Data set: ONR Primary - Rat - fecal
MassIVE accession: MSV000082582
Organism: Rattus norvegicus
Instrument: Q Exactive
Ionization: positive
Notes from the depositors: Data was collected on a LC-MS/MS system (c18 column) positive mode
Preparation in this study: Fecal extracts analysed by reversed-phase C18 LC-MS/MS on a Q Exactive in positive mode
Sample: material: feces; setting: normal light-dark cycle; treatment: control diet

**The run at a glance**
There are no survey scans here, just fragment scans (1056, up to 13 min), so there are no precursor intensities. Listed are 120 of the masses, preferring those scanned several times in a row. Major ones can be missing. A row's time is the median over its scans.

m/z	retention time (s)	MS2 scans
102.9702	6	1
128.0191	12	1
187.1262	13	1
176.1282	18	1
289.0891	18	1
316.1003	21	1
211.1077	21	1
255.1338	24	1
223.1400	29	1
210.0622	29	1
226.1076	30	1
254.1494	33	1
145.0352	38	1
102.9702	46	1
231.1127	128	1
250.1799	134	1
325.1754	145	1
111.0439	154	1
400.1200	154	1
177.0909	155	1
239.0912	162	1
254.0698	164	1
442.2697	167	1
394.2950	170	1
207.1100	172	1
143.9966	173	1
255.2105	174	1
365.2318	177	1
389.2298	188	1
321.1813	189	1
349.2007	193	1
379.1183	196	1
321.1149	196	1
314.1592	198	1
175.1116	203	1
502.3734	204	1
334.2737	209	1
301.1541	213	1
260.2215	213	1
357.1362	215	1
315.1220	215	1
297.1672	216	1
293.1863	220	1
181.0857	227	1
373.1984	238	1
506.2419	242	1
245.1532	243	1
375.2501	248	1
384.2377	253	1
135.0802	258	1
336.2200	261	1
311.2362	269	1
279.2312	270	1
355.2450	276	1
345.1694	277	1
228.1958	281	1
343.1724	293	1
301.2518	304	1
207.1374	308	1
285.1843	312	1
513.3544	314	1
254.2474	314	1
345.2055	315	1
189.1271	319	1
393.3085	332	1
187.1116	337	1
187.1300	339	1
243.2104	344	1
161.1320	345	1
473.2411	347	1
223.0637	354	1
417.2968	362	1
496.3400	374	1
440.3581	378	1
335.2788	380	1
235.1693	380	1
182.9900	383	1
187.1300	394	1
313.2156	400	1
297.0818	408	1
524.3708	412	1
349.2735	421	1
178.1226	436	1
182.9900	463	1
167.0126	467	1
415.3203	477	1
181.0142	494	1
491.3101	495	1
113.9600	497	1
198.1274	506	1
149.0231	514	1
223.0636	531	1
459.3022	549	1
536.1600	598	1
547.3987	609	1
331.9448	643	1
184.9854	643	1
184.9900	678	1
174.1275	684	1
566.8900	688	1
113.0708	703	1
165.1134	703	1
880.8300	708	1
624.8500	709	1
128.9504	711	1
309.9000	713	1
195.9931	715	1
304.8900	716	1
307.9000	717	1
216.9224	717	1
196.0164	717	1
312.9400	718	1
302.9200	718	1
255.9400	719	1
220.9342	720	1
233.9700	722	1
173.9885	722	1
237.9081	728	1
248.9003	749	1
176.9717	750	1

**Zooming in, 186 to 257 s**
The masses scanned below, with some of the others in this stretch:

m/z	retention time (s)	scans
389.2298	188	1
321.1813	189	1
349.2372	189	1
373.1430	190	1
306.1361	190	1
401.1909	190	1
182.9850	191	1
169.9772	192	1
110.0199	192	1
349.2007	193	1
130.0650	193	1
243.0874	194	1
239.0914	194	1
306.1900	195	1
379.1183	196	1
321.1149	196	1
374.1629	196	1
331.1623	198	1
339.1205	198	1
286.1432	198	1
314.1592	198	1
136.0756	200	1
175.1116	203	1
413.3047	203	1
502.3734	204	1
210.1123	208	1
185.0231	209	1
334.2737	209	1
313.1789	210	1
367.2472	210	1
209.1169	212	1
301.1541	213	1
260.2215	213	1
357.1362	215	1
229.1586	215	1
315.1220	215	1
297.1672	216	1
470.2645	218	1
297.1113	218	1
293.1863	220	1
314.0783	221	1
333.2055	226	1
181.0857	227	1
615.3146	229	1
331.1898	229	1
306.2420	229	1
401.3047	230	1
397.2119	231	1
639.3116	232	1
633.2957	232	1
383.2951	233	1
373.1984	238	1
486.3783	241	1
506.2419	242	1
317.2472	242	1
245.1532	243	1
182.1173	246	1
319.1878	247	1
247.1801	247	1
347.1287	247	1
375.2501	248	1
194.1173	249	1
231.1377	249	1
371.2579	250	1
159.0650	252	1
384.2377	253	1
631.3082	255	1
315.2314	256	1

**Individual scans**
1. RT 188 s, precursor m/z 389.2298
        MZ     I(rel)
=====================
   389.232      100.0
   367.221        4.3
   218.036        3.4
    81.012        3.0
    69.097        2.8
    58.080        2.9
Tentative composition C21H34NaO5+. A better scan would help confirm this.

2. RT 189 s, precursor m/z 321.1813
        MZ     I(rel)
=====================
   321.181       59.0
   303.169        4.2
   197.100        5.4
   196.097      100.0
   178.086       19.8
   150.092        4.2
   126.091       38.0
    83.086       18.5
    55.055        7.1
Tentative composition C17H25N2O4+.

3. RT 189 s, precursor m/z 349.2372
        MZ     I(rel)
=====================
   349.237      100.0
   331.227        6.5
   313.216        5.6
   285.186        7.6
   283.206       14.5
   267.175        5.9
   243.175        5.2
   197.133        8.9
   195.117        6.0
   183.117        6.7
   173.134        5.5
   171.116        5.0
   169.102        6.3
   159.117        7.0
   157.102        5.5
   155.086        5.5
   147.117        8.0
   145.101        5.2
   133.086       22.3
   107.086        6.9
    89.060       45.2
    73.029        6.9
Ion C21H33O4+, likely [M+H]+ of C21H32O4; structure open. Class: Steroids and steroid derivatives.
Possible structures for C21H32O4 [M+H]+ (probability):
5beta-dihydrocorticosterone, CC12CC(O)C3C(CCC4CC(=O)CCC43C)C1CCC2C(=O)CO, p=17%
CC(=O)C1(O)CCC2C3CCC4CC(O)CCC4(C)C3C(=O)CC21C, p=8%
CC(=O)C1CCC2C3CCC4CC(O)C(O)CC4(C)C3C(=O)CC12C, p=6%
17alpha,21-Dihydroxypregnenolone, CC12CCC(O)CC1=CCC1C2CCC2(C)C1CCC2(O)C(=O)CO, p=5%
CC12CCC(=O)CC1CCC1C2C(=O)CC2(C)C1CCC2(O)CCO (in silico), p=3%
other, p=61%

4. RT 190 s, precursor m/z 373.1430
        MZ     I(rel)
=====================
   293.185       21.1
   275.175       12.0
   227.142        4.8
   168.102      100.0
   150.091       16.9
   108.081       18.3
Ranked ion formulas (unconfirmed): C16H25N2O6S+, score 0.28. Low-mass fragments fit 150.091 C9H12NO+, 108.081 C7H10N+.

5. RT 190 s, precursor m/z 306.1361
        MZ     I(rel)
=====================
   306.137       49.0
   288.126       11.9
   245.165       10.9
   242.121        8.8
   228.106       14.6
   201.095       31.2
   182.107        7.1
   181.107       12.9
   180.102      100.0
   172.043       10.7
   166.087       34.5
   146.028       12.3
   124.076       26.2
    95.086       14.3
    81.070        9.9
Ion C13H24NO5S+, likely [M+H]+ of C13H23NO5S; structure open. A better scan would help confirm this.

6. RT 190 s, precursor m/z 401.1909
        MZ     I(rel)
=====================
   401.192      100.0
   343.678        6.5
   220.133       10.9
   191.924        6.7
Tentative composition C21H30NaO6+. A better scan would help confirm this.

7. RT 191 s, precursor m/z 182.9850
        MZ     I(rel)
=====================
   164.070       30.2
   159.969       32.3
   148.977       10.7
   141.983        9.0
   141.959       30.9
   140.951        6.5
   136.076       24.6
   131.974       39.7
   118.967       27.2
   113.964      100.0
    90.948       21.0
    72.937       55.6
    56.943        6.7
Reads as inorganic or metal-containing ion.

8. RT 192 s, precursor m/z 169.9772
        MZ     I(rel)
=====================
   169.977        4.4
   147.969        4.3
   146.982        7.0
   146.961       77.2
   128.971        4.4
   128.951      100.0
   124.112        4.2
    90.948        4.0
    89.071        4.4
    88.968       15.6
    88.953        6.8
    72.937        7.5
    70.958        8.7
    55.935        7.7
Reads as inorganic or metal-containing ion.

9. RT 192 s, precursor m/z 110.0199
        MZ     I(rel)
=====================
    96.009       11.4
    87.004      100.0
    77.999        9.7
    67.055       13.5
Reads as inorganic or metal-containing ion. A better scan would help confirm this.

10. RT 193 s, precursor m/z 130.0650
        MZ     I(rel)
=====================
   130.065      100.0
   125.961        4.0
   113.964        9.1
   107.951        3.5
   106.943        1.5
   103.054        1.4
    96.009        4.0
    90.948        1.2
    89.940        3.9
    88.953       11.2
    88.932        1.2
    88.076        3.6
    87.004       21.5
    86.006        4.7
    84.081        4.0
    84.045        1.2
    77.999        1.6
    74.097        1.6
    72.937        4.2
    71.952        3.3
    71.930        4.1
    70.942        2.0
Tentative composition C9H8N+. The call may need more than this one scan.

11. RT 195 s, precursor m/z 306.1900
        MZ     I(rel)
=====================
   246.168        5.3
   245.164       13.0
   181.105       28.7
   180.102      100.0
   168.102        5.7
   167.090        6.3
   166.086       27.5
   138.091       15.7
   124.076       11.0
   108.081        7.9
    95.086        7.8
Low-mass fragments fit 138.091 C8H12NO+, 124.076 C7H10NO+, 108.081 C7H10N+, 95.086 C7H11+.

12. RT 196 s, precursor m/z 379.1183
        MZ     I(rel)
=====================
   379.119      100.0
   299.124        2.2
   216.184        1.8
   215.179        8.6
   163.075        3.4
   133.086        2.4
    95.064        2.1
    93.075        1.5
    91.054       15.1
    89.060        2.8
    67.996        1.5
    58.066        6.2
Ion C17H24NaO6S+, likely [M+Na]+ of C17H24O6S; structure open. Another ion of the same compound would help confirm this.

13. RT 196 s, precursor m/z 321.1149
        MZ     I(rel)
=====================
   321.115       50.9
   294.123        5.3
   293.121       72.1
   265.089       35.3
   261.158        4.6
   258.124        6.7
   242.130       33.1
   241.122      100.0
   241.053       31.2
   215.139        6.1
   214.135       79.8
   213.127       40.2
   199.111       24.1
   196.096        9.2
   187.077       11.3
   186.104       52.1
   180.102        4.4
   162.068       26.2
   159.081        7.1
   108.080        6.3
Ranked ion formulas (unconfirmed): C17H21O4S+, score 0.56. Top candidate: [M+H]+ of C17H20O4S. Neutral losses: CO to 293.121.

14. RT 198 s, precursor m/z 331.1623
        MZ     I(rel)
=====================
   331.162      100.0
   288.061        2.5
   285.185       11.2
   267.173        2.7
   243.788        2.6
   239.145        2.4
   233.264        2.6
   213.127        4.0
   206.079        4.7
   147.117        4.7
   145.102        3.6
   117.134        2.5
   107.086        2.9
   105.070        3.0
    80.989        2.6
Tentative composition C16H24N2NaO4+. A better scan would help confirm this.

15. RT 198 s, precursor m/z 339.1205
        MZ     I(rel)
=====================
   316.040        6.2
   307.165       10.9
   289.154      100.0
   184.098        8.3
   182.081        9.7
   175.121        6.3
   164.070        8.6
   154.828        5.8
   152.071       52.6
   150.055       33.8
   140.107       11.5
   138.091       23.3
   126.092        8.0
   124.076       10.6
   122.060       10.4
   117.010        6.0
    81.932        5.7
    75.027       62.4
Low-mass fragments fit 152.071 C8H10NO2+, 138.091 C8H12NO+, 126.092 C7H12NO+, 124.076 C7H10NO+.

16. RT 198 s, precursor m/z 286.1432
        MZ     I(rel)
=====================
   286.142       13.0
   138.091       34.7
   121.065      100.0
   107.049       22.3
Likely 3-(4-hydroxyphenyl)-N-[2-(4-hydroxyphenyl)ethyl]propanamide, O=C(CCc1ccc(O)cc1)NCCc1ccc(O)cc1 (C17H19NO3, [M+H]+). Class: Phenols.
Possible structures for C17H19NO3 [M+H]+ (probability):
3-(4-hydroxyphenyl)-N-[2-(4-hydroxyphenyl)ethyl]propanamide, O=C(CCc1ccc(O)cc1)NCCc1ccc(O)cc1, p=72%
other, p=28%

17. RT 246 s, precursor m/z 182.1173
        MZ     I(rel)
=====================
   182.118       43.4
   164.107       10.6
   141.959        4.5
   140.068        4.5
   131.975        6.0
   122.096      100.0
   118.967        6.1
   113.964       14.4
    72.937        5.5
Ion C10H16NO2+, likely [M+H]+ of C10H15NO2; structure open. A better scan would help confirm this.

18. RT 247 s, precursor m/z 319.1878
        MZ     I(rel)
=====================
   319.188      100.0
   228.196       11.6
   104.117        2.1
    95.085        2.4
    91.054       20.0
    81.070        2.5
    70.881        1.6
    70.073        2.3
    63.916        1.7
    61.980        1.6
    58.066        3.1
Low-mass fragments fit 95.085 C7H11+, 91.054 C7H7+, 81.070 C6H9+, 58.066 C3H8N+. Possible markers: 91.054 (benzyl or tropylium).

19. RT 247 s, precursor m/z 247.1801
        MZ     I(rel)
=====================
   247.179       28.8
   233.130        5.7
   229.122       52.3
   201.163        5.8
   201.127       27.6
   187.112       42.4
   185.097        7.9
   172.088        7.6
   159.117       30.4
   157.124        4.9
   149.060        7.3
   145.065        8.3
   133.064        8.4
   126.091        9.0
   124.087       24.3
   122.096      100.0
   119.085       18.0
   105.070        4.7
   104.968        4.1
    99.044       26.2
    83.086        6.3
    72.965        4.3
Composition C15H23N2O+; not identified further. A better scan would help confirm this.

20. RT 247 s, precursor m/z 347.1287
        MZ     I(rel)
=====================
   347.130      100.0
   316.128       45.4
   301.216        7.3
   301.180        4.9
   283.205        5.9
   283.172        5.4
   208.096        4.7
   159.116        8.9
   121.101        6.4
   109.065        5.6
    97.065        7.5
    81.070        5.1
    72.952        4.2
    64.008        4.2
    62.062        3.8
Low-mass fragments fit 159.116 C12H15+, 121.101 C9H13+, 109.065 C7H9O+, 97.065 C6H9O+, 81.070 C6H9+.

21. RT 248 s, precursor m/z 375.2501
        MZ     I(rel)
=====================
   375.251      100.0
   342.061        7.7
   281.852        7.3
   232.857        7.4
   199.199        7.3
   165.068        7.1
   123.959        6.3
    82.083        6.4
Tentative composition C21H36NaO4+. A better scan would help confirm this.

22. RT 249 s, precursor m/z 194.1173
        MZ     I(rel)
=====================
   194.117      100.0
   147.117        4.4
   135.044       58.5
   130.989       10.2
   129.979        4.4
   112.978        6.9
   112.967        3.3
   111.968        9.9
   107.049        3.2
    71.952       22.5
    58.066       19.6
Ion C11H16NO2+, likely [M]+ of C11H16NO2; structure open.
Possible structures for C11H16NO2 [M]+ (probability):
(4-carboxyphenyl)methyl-trimethylazanium, C[N+](C)(C)Cc1ccc(C(=O)O)cc1, p=48%
(3-carboxyphenyl)methyl-trimethylazanium, C[N+](C)(C)Cc1cccc(C(=O)O)c1, p=3%
other, p=49%

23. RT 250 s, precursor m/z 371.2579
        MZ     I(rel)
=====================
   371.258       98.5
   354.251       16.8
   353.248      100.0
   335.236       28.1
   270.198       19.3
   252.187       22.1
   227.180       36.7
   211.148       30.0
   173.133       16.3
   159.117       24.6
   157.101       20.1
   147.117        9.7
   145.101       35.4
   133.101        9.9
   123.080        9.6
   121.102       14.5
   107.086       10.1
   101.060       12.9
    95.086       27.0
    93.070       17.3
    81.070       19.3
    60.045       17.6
Ion C24H35O3+, likely [M+H-2H2O]+ of C24H38O5; structure open. Class: Steroids and steroid derivatives.
Possible structures for C24H38O5 [M+H-2H2O]+ (probability):
3alpha,6beta,7beta-Trihydroxy-5beta-chol-22-en-24-oic Acid, CC(C=CC(=O)O)C1CCC2C3C(O)C(O)C4CC(O)CCC4(C)C3CCC12C, p=9%
CC(CCC(=O)O)C1C(O)CC2C3C(O)CC4CC(=O)CCC4(C)C3CCC21C (in silico), p=4%
CC(CCC(=O)O)C1CCC2C3C(=CC(O)C12C)C1(C)CCC(O)CC1CC3O, p=3%
other, p=84%

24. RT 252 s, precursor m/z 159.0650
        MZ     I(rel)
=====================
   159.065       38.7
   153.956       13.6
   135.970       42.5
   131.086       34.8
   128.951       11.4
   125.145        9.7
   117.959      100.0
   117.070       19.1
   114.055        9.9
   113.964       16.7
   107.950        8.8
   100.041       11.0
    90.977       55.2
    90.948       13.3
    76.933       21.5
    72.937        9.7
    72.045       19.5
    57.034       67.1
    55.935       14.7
Tentative composition C7H11O4+.

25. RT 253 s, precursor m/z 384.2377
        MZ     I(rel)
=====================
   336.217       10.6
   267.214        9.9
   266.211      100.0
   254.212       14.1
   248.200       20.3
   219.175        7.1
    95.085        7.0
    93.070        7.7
Tentative composition C20H34NO6+.

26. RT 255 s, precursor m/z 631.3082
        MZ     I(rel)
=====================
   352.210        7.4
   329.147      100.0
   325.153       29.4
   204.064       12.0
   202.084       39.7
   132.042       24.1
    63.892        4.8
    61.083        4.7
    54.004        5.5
Tentative composition C33H44N4NaO7+.
Possible structures for C33H44N4O7 [M+Na]+ (probability):
CCC1=C(C)C(Cc2[nH]c(Cc3[nH]c(CC4NC(=O)C(C)=C4CCO)c(C)c3CCC(=O)O)c(CCC(=O)O)c2C)NC1=O, p=25%
other, p=75%

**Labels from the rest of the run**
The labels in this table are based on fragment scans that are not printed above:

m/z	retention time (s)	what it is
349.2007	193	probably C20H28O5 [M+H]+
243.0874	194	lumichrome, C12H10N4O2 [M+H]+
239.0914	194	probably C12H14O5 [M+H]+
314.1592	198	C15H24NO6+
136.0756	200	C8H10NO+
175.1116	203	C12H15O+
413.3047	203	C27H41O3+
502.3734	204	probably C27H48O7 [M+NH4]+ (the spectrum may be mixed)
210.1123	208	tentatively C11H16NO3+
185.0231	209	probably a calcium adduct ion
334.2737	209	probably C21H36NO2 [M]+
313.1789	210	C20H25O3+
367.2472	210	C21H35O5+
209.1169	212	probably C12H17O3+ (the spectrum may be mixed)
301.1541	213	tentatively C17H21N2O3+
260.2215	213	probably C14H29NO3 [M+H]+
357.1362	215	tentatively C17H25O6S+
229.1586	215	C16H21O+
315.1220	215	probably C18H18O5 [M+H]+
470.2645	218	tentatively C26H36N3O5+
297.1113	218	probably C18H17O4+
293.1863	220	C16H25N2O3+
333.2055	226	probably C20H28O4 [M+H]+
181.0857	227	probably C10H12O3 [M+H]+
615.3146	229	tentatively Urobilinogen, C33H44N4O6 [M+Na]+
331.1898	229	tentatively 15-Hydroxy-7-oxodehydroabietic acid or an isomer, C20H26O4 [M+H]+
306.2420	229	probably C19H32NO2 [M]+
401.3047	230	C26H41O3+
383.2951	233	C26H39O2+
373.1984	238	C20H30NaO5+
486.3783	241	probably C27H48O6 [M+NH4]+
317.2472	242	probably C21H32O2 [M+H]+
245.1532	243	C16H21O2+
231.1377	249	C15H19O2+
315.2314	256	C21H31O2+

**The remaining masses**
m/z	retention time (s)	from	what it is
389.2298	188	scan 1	tentatively C21H34NaO5+
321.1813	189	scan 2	tentatively C17H25N2O4+
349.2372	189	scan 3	probably C21H32O4 [M+H]+
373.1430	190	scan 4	unassigned
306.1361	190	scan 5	probably C13H23NO5S [M+H]+
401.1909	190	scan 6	tentatively C21H30NaO6+
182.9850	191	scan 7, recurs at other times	probably an inorganic or metal-containing ion (perhaps background, or a peak's tail)
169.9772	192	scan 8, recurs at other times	probably an inorganic or metal-containing ion (perhaps background, or a peak's tail)
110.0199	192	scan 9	probably an inorganic or metal-containing ion
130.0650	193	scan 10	tentatively C9H8N+
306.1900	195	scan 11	unassigned
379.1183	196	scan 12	probably C17H24O6S [M+Na]+
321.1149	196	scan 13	unassigned
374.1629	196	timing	probably [M+NH4]+ of the molecule that gives 379.1183 (C17H24O6S)
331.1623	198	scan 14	tentatively C16H24N2NaO4+
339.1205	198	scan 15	unassigned
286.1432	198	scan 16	likely 3-(4-hydroxyphenyl)-N-[2-(4-hydroxyphenyl)ethyl]propanamide, C17H19NO3 [M+H]+
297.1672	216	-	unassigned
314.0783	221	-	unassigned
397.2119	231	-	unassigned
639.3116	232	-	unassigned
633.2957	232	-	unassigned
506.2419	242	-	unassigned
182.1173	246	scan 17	probably C10H15NO2 [M+H]+
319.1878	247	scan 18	unassigned
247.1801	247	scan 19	probably C15H23N2O+
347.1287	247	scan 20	unassigned
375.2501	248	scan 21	tentatively C21H36NaO4+
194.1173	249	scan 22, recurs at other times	probably C11H16NO2 [M]+ (perhaps background, or a peak's tail)
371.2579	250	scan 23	probably C24H38O5 [M+H-2H2O]+
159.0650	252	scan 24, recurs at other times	tentatively C7H11O4+ (perhaps background, or a peak's tail)
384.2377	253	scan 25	tentatively C20H34NO6+
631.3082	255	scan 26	tentatively C33H44N4NaO7+

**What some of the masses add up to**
- At 196 s, 2 masses probably come from one molecule, C17H24O6S: 379.1183 [M+Na]+ and 374.1629 [M+NH4]+.